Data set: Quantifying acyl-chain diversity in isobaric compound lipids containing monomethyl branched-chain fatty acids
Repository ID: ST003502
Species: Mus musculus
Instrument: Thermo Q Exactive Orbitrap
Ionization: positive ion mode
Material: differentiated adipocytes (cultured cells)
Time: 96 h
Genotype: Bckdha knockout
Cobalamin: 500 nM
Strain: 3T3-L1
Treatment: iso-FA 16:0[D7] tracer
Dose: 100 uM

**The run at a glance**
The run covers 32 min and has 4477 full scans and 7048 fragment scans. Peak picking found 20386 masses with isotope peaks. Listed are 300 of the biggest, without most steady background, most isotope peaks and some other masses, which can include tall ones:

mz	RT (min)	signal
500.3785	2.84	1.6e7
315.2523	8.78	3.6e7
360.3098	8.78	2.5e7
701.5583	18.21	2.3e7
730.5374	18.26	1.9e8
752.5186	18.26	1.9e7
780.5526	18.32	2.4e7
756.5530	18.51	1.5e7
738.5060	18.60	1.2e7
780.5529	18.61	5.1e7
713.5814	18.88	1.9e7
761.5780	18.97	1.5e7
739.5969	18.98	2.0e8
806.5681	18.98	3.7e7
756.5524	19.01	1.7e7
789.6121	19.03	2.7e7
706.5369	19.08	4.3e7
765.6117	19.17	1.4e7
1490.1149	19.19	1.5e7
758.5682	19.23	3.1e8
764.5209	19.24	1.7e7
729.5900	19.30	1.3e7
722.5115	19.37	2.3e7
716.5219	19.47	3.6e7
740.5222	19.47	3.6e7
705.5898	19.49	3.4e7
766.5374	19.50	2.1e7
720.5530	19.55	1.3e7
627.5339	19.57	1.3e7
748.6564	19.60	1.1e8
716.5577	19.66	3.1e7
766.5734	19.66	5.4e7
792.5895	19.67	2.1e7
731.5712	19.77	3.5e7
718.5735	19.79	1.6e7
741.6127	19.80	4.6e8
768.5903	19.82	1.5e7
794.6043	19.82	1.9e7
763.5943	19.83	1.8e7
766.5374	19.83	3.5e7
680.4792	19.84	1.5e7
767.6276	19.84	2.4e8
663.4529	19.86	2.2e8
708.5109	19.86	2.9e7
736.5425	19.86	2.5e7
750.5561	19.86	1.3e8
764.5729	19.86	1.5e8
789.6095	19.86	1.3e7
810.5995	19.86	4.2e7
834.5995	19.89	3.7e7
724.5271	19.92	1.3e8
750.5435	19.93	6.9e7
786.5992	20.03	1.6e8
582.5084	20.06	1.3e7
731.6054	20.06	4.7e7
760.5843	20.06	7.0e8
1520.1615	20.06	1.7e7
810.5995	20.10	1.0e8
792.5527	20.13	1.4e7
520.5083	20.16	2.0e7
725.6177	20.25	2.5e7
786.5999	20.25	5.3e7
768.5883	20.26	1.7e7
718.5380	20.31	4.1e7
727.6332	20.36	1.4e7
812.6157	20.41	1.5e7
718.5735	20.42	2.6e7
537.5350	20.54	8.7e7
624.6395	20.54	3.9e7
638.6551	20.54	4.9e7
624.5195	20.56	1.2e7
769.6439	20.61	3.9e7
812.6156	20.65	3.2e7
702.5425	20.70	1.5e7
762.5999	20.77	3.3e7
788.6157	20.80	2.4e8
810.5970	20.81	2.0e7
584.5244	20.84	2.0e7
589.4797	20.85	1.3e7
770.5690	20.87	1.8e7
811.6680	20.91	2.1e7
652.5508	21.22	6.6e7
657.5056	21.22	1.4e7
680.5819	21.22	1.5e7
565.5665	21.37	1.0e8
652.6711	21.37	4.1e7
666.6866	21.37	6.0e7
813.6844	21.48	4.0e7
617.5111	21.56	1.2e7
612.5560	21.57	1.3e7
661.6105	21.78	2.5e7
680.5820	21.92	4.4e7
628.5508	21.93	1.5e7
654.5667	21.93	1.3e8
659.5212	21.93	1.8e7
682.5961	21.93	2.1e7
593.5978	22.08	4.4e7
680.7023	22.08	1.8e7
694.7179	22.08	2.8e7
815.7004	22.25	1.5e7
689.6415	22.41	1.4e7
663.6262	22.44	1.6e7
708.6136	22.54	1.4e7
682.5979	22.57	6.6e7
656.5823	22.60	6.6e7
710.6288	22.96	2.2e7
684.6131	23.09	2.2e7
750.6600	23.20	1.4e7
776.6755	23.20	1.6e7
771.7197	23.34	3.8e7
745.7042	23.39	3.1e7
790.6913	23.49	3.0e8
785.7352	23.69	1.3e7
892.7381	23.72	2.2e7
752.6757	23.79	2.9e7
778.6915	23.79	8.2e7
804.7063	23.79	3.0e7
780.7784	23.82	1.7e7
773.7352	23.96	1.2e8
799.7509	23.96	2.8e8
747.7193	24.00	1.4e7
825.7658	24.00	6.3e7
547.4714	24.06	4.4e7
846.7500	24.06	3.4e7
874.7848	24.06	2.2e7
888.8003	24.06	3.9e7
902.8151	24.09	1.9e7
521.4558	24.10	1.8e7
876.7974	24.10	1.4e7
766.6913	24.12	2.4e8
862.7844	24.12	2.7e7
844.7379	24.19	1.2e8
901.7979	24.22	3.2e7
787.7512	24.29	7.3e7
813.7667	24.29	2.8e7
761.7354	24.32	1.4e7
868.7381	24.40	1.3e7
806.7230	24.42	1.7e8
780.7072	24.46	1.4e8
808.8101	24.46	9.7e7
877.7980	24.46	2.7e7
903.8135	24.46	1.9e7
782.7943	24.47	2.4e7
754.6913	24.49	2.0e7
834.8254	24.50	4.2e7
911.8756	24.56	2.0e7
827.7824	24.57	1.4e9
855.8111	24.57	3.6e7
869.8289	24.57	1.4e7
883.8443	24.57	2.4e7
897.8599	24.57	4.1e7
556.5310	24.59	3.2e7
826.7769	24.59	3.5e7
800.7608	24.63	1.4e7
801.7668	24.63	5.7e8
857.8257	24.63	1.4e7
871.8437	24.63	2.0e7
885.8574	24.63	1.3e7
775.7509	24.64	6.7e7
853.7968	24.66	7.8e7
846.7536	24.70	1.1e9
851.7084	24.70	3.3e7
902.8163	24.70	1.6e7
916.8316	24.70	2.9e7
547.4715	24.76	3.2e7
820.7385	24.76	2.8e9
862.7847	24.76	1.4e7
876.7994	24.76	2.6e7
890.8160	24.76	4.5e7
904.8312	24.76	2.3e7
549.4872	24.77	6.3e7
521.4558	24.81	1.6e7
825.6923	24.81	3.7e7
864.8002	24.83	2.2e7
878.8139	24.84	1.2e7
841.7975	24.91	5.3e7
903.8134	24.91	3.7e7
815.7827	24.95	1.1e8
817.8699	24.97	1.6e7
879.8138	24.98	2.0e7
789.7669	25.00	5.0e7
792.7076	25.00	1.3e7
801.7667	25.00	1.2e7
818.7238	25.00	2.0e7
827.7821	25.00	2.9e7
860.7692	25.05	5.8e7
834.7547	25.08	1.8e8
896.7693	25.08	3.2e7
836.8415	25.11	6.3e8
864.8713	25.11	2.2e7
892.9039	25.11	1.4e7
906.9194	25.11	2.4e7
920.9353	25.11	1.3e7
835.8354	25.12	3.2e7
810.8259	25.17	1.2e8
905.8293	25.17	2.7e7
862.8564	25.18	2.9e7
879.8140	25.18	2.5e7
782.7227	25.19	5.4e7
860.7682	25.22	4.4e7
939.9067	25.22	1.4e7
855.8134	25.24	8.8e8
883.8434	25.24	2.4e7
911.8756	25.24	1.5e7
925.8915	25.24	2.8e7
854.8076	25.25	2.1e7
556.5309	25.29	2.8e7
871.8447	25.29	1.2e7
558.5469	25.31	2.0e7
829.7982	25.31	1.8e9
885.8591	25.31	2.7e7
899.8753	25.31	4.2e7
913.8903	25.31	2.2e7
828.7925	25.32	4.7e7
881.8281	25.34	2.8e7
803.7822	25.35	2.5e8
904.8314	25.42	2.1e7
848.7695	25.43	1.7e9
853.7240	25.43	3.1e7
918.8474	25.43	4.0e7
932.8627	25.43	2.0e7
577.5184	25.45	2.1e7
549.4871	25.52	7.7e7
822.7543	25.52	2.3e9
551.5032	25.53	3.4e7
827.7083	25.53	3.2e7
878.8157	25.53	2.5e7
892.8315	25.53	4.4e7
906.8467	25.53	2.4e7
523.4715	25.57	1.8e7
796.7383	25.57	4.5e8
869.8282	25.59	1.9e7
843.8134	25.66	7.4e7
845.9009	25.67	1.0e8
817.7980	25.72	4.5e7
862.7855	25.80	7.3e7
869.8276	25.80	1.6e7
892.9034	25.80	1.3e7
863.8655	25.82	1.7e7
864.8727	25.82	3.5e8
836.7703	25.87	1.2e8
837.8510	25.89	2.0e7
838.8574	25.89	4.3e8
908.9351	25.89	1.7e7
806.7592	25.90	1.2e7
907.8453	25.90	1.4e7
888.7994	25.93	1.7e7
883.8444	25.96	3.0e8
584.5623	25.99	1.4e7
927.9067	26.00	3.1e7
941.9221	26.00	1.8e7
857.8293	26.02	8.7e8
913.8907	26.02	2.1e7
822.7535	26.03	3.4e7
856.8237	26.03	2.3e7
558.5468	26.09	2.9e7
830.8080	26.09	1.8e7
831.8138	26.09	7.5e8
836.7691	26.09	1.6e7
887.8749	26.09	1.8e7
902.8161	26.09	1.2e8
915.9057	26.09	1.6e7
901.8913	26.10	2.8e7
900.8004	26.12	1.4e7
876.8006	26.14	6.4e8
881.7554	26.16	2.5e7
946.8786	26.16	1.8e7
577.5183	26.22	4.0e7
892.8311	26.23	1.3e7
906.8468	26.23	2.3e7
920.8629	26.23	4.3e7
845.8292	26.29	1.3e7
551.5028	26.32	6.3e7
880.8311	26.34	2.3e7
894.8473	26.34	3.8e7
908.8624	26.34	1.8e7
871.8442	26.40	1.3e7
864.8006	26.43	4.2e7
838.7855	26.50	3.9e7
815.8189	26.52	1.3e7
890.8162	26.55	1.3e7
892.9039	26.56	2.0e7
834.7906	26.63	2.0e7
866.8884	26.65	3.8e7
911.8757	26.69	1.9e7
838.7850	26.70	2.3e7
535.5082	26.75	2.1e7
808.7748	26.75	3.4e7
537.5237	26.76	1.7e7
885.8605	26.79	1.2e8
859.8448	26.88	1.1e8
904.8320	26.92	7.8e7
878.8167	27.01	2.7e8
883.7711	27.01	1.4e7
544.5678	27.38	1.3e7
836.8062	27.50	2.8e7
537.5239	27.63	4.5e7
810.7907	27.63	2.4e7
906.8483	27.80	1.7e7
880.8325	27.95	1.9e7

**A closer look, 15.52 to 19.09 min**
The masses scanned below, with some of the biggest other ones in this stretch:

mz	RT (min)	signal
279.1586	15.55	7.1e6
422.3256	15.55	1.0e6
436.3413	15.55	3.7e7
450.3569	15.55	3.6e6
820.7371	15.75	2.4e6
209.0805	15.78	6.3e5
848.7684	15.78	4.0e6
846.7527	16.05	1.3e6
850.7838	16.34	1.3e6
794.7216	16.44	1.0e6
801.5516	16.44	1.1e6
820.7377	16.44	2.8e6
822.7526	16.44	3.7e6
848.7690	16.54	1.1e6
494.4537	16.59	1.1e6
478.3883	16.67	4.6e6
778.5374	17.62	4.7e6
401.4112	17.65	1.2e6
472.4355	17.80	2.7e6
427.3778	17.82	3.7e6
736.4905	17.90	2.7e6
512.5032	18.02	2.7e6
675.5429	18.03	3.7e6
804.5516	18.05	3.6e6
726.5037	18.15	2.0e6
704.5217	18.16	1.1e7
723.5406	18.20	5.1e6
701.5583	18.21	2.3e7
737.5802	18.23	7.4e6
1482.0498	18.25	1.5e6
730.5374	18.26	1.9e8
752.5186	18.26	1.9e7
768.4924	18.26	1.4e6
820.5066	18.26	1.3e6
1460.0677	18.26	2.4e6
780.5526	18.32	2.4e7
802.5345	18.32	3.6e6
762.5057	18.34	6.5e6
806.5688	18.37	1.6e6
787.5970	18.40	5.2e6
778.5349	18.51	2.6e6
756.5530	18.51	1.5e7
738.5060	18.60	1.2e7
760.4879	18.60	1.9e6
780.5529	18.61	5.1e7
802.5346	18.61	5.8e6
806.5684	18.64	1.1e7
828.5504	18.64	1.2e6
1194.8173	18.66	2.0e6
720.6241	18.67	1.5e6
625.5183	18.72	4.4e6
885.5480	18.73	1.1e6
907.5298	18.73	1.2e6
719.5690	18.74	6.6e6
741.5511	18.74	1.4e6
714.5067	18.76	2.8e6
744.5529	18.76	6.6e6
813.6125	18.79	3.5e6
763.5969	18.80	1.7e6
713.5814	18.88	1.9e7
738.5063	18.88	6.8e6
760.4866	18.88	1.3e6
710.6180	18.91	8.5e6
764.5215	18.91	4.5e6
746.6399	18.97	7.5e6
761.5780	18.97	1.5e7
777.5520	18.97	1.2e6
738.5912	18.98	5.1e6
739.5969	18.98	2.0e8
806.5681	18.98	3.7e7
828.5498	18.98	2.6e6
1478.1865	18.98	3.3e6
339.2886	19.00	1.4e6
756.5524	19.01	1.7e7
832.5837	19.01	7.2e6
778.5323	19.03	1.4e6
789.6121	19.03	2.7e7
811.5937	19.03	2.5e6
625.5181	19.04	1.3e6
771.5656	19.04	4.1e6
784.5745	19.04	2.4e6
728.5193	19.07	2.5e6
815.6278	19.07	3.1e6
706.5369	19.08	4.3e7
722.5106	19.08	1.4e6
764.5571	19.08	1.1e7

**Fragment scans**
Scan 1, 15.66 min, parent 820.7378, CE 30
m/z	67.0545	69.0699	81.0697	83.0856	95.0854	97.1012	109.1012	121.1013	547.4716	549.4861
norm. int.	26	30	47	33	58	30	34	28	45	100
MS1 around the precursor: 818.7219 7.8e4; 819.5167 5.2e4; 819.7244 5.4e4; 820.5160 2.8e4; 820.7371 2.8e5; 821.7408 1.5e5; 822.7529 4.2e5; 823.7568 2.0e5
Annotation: [M+NH4]+ of TG 48:2, C51H94O6 (rule-based lipid annotation).

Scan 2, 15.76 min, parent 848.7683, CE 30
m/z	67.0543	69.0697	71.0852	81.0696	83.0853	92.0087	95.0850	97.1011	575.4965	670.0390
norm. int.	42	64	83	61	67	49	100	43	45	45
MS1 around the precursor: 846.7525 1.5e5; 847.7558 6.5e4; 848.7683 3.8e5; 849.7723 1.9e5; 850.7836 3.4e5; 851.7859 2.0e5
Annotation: Ion formula C53H102NO6+; adduct and structure open. Likely class: Glycerolipids.

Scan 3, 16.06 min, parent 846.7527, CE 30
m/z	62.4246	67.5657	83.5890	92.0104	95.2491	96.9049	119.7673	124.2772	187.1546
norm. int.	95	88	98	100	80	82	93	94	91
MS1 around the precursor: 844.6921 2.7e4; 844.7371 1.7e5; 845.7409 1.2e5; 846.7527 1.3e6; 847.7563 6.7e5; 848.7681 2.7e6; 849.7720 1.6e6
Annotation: Ion formula probably C53H100NO6+. A better scan would help confirm this. Some main peaks are unassigned, so the spectrum may be mixed.

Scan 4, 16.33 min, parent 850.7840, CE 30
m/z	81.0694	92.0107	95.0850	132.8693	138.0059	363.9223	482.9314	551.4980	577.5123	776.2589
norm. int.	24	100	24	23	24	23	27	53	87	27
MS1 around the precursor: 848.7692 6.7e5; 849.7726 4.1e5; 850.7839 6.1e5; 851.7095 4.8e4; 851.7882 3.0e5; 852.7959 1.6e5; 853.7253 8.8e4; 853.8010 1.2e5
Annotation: Ion formula probably C53H104NO6+.

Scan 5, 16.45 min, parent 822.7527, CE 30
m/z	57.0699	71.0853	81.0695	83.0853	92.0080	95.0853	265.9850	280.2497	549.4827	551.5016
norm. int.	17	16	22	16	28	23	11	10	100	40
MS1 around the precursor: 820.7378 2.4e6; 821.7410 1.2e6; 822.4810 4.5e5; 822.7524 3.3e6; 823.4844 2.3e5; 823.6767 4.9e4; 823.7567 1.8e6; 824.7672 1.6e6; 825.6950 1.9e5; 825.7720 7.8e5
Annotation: [M+NH4]+ of TG 48:1, C51H96O6 (rule-based lipid annotation).

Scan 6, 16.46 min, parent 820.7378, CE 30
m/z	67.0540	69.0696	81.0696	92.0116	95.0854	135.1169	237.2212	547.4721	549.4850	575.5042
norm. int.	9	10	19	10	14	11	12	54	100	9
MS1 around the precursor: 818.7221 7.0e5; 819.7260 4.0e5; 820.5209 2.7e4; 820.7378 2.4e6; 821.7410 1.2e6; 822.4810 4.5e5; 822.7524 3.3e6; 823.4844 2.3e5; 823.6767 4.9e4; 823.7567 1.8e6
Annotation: Lipid: TG 48:2 (C51H94O6, [M+NH4]+).

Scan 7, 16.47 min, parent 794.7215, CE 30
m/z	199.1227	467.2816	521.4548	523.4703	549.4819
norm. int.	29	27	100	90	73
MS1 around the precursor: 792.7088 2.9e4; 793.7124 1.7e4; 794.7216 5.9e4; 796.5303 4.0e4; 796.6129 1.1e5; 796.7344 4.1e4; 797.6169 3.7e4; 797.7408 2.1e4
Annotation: Ion formula probably C49H96NO6+.

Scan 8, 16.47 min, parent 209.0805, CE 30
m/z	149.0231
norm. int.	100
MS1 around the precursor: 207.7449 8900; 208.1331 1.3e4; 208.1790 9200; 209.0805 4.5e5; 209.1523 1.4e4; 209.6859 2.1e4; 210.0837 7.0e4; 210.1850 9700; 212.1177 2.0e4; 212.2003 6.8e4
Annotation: Ion formula C11H13O4+; adduct and structure open.

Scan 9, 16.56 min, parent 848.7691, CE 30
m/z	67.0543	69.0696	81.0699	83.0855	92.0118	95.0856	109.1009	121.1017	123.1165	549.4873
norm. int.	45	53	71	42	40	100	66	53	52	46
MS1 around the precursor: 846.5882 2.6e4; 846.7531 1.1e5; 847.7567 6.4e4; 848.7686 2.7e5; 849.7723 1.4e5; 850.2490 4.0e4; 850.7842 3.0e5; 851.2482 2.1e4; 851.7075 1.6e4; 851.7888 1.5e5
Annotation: Ion C53H102NO6+, likely [M+NH4]+ of C53H98O6; structure open. Likely class: Glycerolipids.

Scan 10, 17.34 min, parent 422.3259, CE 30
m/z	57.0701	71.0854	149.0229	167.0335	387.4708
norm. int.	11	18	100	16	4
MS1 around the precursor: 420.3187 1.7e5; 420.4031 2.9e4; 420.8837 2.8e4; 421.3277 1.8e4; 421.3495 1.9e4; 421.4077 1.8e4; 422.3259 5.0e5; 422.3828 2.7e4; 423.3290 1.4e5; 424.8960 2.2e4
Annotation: Ion C25H44NO4+, likely [M+NH4]+ of C25H40O4; structure open.

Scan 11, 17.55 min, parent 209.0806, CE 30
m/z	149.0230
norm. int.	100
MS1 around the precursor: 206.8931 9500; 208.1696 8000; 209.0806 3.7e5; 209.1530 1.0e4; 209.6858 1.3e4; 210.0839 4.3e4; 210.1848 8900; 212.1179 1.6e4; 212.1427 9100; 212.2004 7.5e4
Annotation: Ion C11H13O4+, likely [M+H]+ of C11H12O4; structure open. Likely class: Benzene and substituted derivatives.
Possible structures for C11H12O4 [M+H]+ (probability): 2-propoxycarbonylbenzoic acid, CCCOC(=O)c1ccccc1C(=O)O 27%; other 73%

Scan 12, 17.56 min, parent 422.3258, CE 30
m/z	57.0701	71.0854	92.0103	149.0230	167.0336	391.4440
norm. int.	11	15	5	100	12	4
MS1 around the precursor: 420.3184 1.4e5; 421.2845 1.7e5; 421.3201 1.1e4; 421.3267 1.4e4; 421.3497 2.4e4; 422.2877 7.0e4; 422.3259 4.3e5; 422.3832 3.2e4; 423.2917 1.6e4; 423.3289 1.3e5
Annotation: Ion C25H44NO4+, likely [M+NH4]+ of C25H40O4; structure open. Likely class: Benzene and substituted derivatives.

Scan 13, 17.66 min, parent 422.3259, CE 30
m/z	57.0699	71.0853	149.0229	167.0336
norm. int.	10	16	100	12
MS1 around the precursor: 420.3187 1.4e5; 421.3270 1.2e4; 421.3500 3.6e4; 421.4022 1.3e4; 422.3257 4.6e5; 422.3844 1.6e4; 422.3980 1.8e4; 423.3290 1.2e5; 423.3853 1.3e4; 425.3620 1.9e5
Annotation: Ion C25H44NO4+, likely [M+NH4]+ of C25H40O4; structure open. Likely class: Benzene and substituted derivatives.

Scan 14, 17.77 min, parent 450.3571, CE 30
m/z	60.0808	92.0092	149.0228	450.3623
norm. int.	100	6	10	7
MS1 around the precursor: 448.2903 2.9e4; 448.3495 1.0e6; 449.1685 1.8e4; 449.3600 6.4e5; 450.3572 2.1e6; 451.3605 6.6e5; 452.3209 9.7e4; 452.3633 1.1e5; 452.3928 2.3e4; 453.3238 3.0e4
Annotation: Ion formula C27H48NO4+; adduct and structure open.

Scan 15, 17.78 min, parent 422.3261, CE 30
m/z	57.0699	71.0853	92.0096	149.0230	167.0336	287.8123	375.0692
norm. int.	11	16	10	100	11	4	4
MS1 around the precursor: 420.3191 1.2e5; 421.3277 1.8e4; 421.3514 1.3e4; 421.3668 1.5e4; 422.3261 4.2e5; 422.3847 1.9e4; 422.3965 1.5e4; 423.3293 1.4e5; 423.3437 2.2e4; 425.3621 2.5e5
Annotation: Ion C25H44NO4+, likely [M+NH4]+ of C25H40O4; structure open.

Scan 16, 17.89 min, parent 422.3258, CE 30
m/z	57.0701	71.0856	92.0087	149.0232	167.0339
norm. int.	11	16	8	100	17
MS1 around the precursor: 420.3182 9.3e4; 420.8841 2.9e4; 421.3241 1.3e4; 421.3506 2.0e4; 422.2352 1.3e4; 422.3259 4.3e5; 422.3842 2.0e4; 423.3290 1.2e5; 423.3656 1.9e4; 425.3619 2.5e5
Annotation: Ion C25H44NO4+, likely [M+NH4]+ of C25H40O4; structure open. Likely class: Benzene and substituted derivatives.

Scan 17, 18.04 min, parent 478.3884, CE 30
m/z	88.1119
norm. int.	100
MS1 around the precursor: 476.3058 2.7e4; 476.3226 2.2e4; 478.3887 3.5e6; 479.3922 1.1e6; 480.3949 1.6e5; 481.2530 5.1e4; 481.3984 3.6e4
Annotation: Ion formula probably C29H52NO4+.

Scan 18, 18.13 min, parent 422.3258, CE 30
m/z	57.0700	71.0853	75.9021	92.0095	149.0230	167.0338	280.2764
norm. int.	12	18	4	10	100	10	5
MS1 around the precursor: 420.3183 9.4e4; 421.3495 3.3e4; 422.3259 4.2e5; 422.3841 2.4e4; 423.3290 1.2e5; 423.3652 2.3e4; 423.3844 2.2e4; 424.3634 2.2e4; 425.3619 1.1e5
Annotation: Ion C25H44NO4+, likely [M+NH4]+ of C25H40O4; structure open. Likely class: Benzene and substituted derivatives.

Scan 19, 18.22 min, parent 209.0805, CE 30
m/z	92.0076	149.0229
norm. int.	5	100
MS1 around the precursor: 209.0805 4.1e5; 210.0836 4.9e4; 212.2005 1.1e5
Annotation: Ion C11H13O4+, likely [M+H]+ of C11H12O4; structure open.
Possible structures for C11H12O4 [M+H]+ (probability): 2-propoxycarbonylbenzoic acid, CCCOC(=O)c1ccccc1C(=O)O 27%; other 73%

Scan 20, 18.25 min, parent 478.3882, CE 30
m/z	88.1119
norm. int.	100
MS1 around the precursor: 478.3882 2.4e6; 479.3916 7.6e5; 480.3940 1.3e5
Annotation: Ion formula C29H52NO4+; adduct and structure open. Likely class: Steroids and steroid derivatives.

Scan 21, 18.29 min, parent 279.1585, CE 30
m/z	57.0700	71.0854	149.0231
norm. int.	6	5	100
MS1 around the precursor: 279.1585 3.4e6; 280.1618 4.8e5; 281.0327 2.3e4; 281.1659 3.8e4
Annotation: Ion formula C16H23O4+; adduct and structure open. Likely class: Benzene and substituted derivatives.

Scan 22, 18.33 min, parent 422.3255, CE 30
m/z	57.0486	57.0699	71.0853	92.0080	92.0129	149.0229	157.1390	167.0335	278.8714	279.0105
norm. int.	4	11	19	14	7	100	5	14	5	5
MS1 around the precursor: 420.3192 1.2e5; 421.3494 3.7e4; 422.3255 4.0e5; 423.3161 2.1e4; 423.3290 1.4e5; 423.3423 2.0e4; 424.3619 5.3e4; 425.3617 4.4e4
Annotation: Ion C25H44NO4+, likely [M+NH4]+ of C25H40O4; structure open. Likely class: Benzene and substituted derivatives.

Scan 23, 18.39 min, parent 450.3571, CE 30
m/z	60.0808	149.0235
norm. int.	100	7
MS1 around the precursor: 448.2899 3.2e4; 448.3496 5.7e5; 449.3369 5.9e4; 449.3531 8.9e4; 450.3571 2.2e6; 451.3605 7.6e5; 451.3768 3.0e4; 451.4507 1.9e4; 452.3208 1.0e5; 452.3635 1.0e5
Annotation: Ion formula C27H48NO4+; adduct and structure open.

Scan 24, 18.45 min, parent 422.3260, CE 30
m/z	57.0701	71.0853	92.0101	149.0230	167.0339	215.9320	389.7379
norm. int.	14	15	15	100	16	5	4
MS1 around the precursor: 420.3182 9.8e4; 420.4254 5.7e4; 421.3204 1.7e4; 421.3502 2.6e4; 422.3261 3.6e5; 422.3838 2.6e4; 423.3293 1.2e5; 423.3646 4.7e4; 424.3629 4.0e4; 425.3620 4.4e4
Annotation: Ion C25H44NO4+, likely [M+NH4]+ of C25H40O4; structure open. Likely class: Benzene and substituted derivatives.

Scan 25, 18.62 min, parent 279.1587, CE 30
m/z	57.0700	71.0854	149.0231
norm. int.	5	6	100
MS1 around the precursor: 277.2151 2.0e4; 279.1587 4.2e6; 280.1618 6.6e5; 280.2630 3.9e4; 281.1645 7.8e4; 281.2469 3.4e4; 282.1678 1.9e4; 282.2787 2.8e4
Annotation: [M+H]+ of C16H22O4; best candidate, uncertain: MEHP, CCCCC(CC)COC(=O)c1ccccc1C(=O)O. Likely class: Benzene and substituted derivatives.
Possible structures for C16H22O4 [M+H]+ (probability): MEHP, CCCCC(CC)COC(=O)c1ccccc1C(=O)O 66%; Octyl hydrogen phthalate, CCCCCCCCOC(=O)c1ccccc1C(=O)O 4%; other 30%

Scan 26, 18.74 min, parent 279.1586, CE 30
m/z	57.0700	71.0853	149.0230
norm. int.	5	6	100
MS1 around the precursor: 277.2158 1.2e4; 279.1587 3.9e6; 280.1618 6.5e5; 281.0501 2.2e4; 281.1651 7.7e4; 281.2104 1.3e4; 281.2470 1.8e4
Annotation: [M+H]+ of C16H22O4; best candidate, uncertain: MEHP, CCCCC(CC)COC(=O)c1ccccc1C(=O)O. Likely class: Benzene and substituted derivatives.
Possible structures for C16H22O4 [M+H]+ (probability): MEHP, CCCCC(CC)COC(=O)c1ccccc1C(=O)O 67%; Octyl hydrogen phthalate, CCCCCCCCOC(=O)c1ccccc1C(=O)O 4%; other 29%

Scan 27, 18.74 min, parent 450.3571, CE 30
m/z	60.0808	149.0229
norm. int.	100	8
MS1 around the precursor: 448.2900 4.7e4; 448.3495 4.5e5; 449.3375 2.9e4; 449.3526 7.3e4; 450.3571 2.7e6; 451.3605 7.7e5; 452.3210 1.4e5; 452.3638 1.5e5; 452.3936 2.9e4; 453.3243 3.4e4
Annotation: Ion formula C27H48NO4+; adduct and structure open. A better scan would help confirm this.

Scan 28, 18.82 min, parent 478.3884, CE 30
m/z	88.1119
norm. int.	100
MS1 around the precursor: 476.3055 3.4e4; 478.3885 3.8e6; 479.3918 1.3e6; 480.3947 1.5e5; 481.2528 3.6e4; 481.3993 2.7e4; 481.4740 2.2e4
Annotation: Ion formula probably C29H52NO4+.

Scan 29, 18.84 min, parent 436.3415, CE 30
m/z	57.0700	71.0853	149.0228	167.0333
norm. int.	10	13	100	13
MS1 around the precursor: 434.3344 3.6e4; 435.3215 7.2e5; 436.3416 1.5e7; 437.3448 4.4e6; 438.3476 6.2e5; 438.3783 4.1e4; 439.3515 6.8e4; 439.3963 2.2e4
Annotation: Ion C26H46NO4+, likely [M+NH4]+ of C26H42O4; structure open. Likely class: Benzene and substituted derivatives.
Possible structures for C26H42O4 [M+NH4]+ (probability): Dinonyl phthalate, CCCCCCCCCOC(=O)c1ccccc1C(=O)OCCCCCCCCC 11%; Octyl decyl phthalate, CCCCCCCCCCOC(=O)c1ccccc1C(=O)OCCCCCCCC 5%; 1-O-heptyl 2-O-undecyl benzene-1,2-dicarboxylate, CCCCCCCCCCCOC(=O)c1ccccc1C(=O)OCCCCCCC 4%; bis(2-ethylheptyl) benzene-1,2-dicarboxylate, CCCCCC(CC)COC(=O)c1ccccc1C(=O)OCC(CC)CCCCC 3%; other 77%

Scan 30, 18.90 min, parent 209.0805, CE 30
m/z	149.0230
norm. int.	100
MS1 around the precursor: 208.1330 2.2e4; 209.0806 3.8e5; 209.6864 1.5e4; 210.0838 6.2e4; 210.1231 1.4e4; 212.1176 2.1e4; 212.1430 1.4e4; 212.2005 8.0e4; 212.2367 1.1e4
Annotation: Ion C11H13O4+, likely [M+H]+ of C11H12O4; structure open. Likely class: Benzene and substituted derivatives.
Possible structures for C11H12O4 [M+H]+ (probability): 2-propoxycarbonylbenzoic acid, CCCOC(=O)c1ccccc1C(=O)O 27%; other 73%

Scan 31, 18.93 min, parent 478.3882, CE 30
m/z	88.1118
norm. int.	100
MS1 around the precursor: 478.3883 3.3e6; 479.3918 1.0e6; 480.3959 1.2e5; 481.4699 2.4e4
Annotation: Ion formula C29H52NO4+; adduct and structure open. Likely class: Steroids and steroid derivatives.

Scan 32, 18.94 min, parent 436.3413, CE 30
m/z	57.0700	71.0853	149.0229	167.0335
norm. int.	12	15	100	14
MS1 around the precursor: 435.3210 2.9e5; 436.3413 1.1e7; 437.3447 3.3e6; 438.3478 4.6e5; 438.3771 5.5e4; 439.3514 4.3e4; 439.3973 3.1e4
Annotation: Ion C26H46NO4+, likely [M+NH4]+ of C26H42O4; structure open. Likely class: Benzene and substituted derivatives.
Possible structures for C26H42O4 [M+NH4]+ (probability): Dinonyl phthalate, CCCCCCCCCOC(=O)c1ccccc1C(=O)OCCCCCCCCC 11%; Octyl decyl phthalate, CCCCCCCCCCOC(=O)c1ccccc1C(=O)OCCCCCCCC 5%; 1-O-heptyl 2-O-undecyl benzene-1,2-dicarboxylate, CCCCCCCCCCCOC(=O)c1ccccc1C(=O)OCCCCCCC 4%; bis(2-ethylheptyl) benzene-1,2-dicarboxylate, CCCCCC(CC)COC(=O)c1ccccc1C(=O)OCC(CC)CCCCC 3%; other 77%

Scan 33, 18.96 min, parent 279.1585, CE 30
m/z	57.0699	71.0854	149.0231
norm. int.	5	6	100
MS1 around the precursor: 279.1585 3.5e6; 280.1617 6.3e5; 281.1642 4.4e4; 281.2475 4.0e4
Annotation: Ion formula C16H23O4+; adduct and structure open.

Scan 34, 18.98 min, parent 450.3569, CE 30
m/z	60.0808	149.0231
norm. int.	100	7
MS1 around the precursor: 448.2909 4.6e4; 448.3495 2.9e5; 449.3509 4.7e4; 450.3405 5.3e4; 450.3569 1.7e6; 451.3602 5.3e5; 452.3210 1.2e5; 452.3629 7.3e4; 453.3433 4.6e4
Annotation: Ion formula C27H48NO4+; adduct and structure open. A better scan would help confirm this.

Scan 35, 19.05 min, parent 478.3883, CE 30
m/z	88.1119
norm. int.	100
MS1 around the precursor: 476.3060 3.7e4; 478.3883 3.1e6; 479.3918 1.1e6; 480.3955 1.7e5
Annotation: Ion formula probably C29H52NO4+.

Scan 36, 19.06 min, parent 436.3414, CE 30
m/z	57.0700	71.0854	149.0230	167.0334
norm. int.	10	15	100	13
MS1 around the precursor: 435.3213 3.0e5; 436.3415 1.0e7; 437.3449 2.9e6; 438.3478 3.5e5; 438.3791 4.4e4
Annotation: Ion C26H46NO4+, likely [M+NH4]+ of C26H42O4; structure open. Likely class: Benzene and substituted derivatives.
Possible structures for C26H42O4 [M+NH4]+ (probability): Dinonyl phthalate, CCCCCCCCCOC(=O)c1ccccc1C(=O)OCCCCCCCCC 11%; Octyl decyl phthalate, CCCCCCCCCCOC(=O)c1ccccc1C(=O)OCCCCCCCC 5%; 1-O-heptyl 2-O-undecyl benzene-1,2-dicarboxylate, CCCCCCCCCCCOC(=O)c1ccccc1C(=O)OCCCCCCC 4%; bis(2-ethylheptyl) benzene-1,2-dicarboxylate, CCCCCC(CC)COC(=O)c1ccccc1C(=O)OCC(CC)CCCCC 3%; other 77%

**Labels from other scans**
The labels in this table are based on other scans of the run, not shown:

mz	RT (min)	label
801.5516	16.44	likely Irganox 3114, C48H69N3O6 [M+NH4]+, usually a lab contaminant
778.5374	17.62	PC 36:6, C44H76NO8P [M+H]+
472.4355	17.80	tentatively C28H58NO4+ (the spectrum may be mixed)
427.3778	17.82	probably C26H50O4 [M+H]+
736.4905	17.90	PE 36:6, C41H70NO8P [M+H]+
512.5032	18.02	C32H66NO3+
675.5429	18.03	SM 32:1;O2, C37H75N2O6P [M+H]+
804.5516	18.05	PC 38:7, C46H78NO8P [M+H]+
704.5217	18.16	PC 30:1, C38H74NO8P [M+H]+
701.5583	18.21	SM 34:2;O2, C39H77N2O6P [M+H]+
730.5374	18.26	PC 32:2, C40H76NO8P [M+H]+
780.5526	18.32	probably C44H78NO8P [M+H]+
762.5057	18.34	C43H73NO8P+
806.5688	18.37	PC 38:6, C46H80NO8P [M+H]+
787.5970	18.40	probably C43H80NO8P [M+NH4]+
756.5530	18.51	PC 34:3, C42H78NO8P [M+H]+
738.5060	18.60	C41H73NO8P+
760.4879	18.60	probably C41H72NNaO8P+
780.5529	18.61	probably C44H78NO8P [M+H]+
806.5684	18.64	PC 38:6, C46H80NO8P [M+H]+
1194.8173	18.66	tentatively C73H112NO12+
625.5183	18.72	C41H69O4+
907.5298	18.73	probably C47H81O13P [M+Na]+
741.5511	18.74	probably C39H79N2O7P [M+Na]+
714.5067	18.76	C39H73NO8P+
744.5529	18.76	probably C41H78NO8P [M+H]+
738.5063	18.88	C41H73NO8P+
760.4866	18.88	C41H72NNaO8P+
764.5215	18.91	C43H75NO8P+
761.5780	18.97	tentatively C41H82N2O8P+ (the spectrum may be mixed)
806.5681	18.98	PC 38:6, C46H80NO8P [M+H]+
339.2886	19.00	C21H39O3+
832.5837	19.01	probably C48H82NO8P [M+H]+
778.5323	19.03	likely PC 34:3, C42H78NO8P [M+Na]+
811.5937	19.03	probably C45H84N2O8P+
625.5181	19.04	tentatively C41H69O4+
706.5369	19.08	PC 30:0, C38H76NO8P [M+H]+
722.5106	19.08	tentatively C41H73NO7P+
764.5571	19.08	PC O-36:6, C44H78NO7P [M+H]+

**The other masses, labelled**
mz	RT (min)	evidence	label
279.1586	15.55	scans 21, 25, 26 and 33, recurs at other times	tentatively MEHP, C16H22O4 [M+H]+, usually a lab contaminant (perhaps background, or a peak's tail)
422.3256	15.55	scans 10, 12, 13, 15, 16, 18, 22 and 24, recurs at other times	probably C25H40O4 [M+NH4]+ (perhaps background, or a peak's tail)
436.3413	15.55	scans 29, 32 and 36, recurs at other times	probably C26H42O4 [M+NH4]+ (perhaps background, or a peak's tail)
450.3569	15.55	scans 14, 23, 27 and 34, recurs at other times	C27H48NO4+ (perhaps background, or a peak's tail)
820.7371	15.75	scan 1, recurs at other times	TG 48:2, C51H94O6 [M+NH4]+ (perhaps background, or a peak's tail)
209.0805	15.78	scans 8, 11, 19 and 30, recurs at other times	probably C11H12O4 [M+H]+ (perhaps background, or a peak's tail)
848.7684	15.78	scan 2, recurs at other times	C53H102NO6+ (perhaps background, or a peak's tail)
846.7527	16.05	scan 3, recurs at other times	tentatively C53H100NO6+ (the spectrum may be mixed) (perhaps background, or a peak's tail)
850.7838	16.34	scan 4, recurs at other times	tentatively C53H104NO6+ (perhaps background, or a peak's tail)
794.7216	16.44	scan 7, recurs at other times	tentatively C49H96NO6+ (perhaps background, or a peak's tail)
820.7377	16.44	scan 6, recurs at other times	TG 48:2, C51H94O6 [M+NH4]+ (perhaps background, or a peak's tail)
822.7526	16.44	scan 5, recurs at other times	TG 48:1, C51H96O6 [M+NH4]+ (perhaps background, or a peak's tail)
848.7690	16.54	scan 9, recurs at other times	probably C53H98O6 [M+NH4]+ (perhaps background, or a peak's tail)
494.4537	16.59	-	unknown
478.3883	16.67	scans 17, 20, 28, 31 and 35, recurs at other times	tentatively C29H52NO4+ (perhaps background, or a peak's tail)
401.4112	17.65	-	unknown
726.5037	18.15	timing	probably [M+Na]+ of the molecule that gives 704.5217 (PC 30:1)
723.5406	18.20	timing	probably [M+Na]+ of the molecule that gives 701.5583 (SM 34:2;O2)
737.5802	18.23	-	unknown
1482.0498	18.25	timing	probably [2M+Na]+ of the molecule that gives 730.5374 (PC 32:2)
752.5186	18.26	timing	probably [M+Na]+ of the molecule that gives 730.5374 (PC 32:2)
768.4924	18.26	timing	probably [M+K]+ of the molecule that gives 730.5374 (PC 32:2)
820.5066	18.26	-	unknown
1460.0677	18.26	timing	probably [2M+H]+ of the molecule that gives 730.5374 (PC 32:2)
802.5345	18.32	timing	probably [M+Na]+ of the molecule that gives 780.5526 (C44H78NO8P)
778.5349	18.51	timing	probably [M+Na]+ of the molecule that gives 756.5530 (PC 34:3)
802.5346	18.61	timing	probably [M+Na]+ of the molecule that gives 780.5529 (C44H78NO8P)
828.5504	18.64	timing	probably [M+Na]+ of the molecule that gives 806.5684 (PC 38:6)
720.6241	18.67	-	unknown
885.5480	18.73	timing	probably [M+H]+ of the molecule that gives 907.5298 (C47H81O13P)
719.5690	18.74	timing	probably [M+H]+ of the molecule that gives 741.5511 (C39H79N2O7P)
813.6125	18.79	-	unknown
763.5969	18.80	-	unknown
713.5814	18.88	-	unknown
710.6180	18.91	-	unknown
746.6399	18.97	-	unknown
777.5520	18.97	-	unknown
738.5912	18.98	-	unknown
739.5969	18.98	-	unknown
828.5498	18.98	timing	probably [M+Na]+ of the molecule that gives 806.5681 (PC 38:6)
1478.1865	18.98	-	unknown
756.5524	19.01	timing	probably [M+H]+ of the molecule that gives 778.5323 (likely PC 34:3)
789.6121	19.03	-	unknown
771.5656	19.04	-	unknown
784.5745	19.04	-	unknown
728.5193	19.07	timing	probably [M+Na]+ of the molecule that gives 706.5369 (PC 30:0)
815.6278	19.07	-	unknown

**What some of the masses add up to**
- At 18.16 min, 2 masses probably come from one molecule, PC 30:1 (C38H74NO8P): 704.5217 [M+H]+ and 726.5037 [M+Na]+.
- At 18.21 min, 2 masses probably come from one molecule, SM 34:2;O2 (C39H77N2O6P): 701.5583 [M+H]+ and 723.5406 [M+Na]+.
- At 18.26 min, 5 masses probably come from one molecule, PC 32:2 (C40H76NO8P): 730.5374 [M+H]+, 752.5186 [M+Na]+, 768.4924 [M+K]+, 1460.0677 [2M+H]+ and 1482.0498 [2M+Na]+.
- At 18.32 min, 2 masses probably come from one molecule, C44H78NO8P: 780.5526 [M+H]+ and 802.5345 [M+Na]+.
- At 18.51 min, 2 masses probably come from one molecule, PC 34:3 (C42H78NO8P): 756.5530 [M+H]+ and 778.5349 [M+Na]+.
- At 18.61 min, 2 masses probably come from one molecule, C44H78NO8P: 780.5529 [M+H]+ and 802.5346 [M+Na]+.
- At 18.64 min, 2 masses probably come from one molecule, PC 38:6 (C46H80NO8P): 806.5684 [M+H]+ and 828.5504 [M+Na]+.
- At 18.73 min, 2 masses probably come from one molecule, C47H81O13P: 907.5298 [M+Na]+ and 885.5480 [M+H]+.
- At 18.74 min, 2 masses probably come from one molecule, C39H79N2O7P: 741.5511 [M+Na]+ and 719.5690 [M+H]+.
- At 18.98 min, 2 masses probably come from one molecule, PC 38:6 (C46H80NO8P): 806.5681 [M+H]+ and 828.5498 [M+Na]+.
- At 19.03 min, 2 masses probably come from one molecule, likely PC 34:3 (C42H78NO8P): 778.5323 [M+Na]+ and 756.5524 [M+H]+.
- At 19.08 min, 2 masses probably come from one molecule, PC 30:0 (C38H76NO8P): 706.5369 [M+H]+ and 728.5193 [M+Na]+.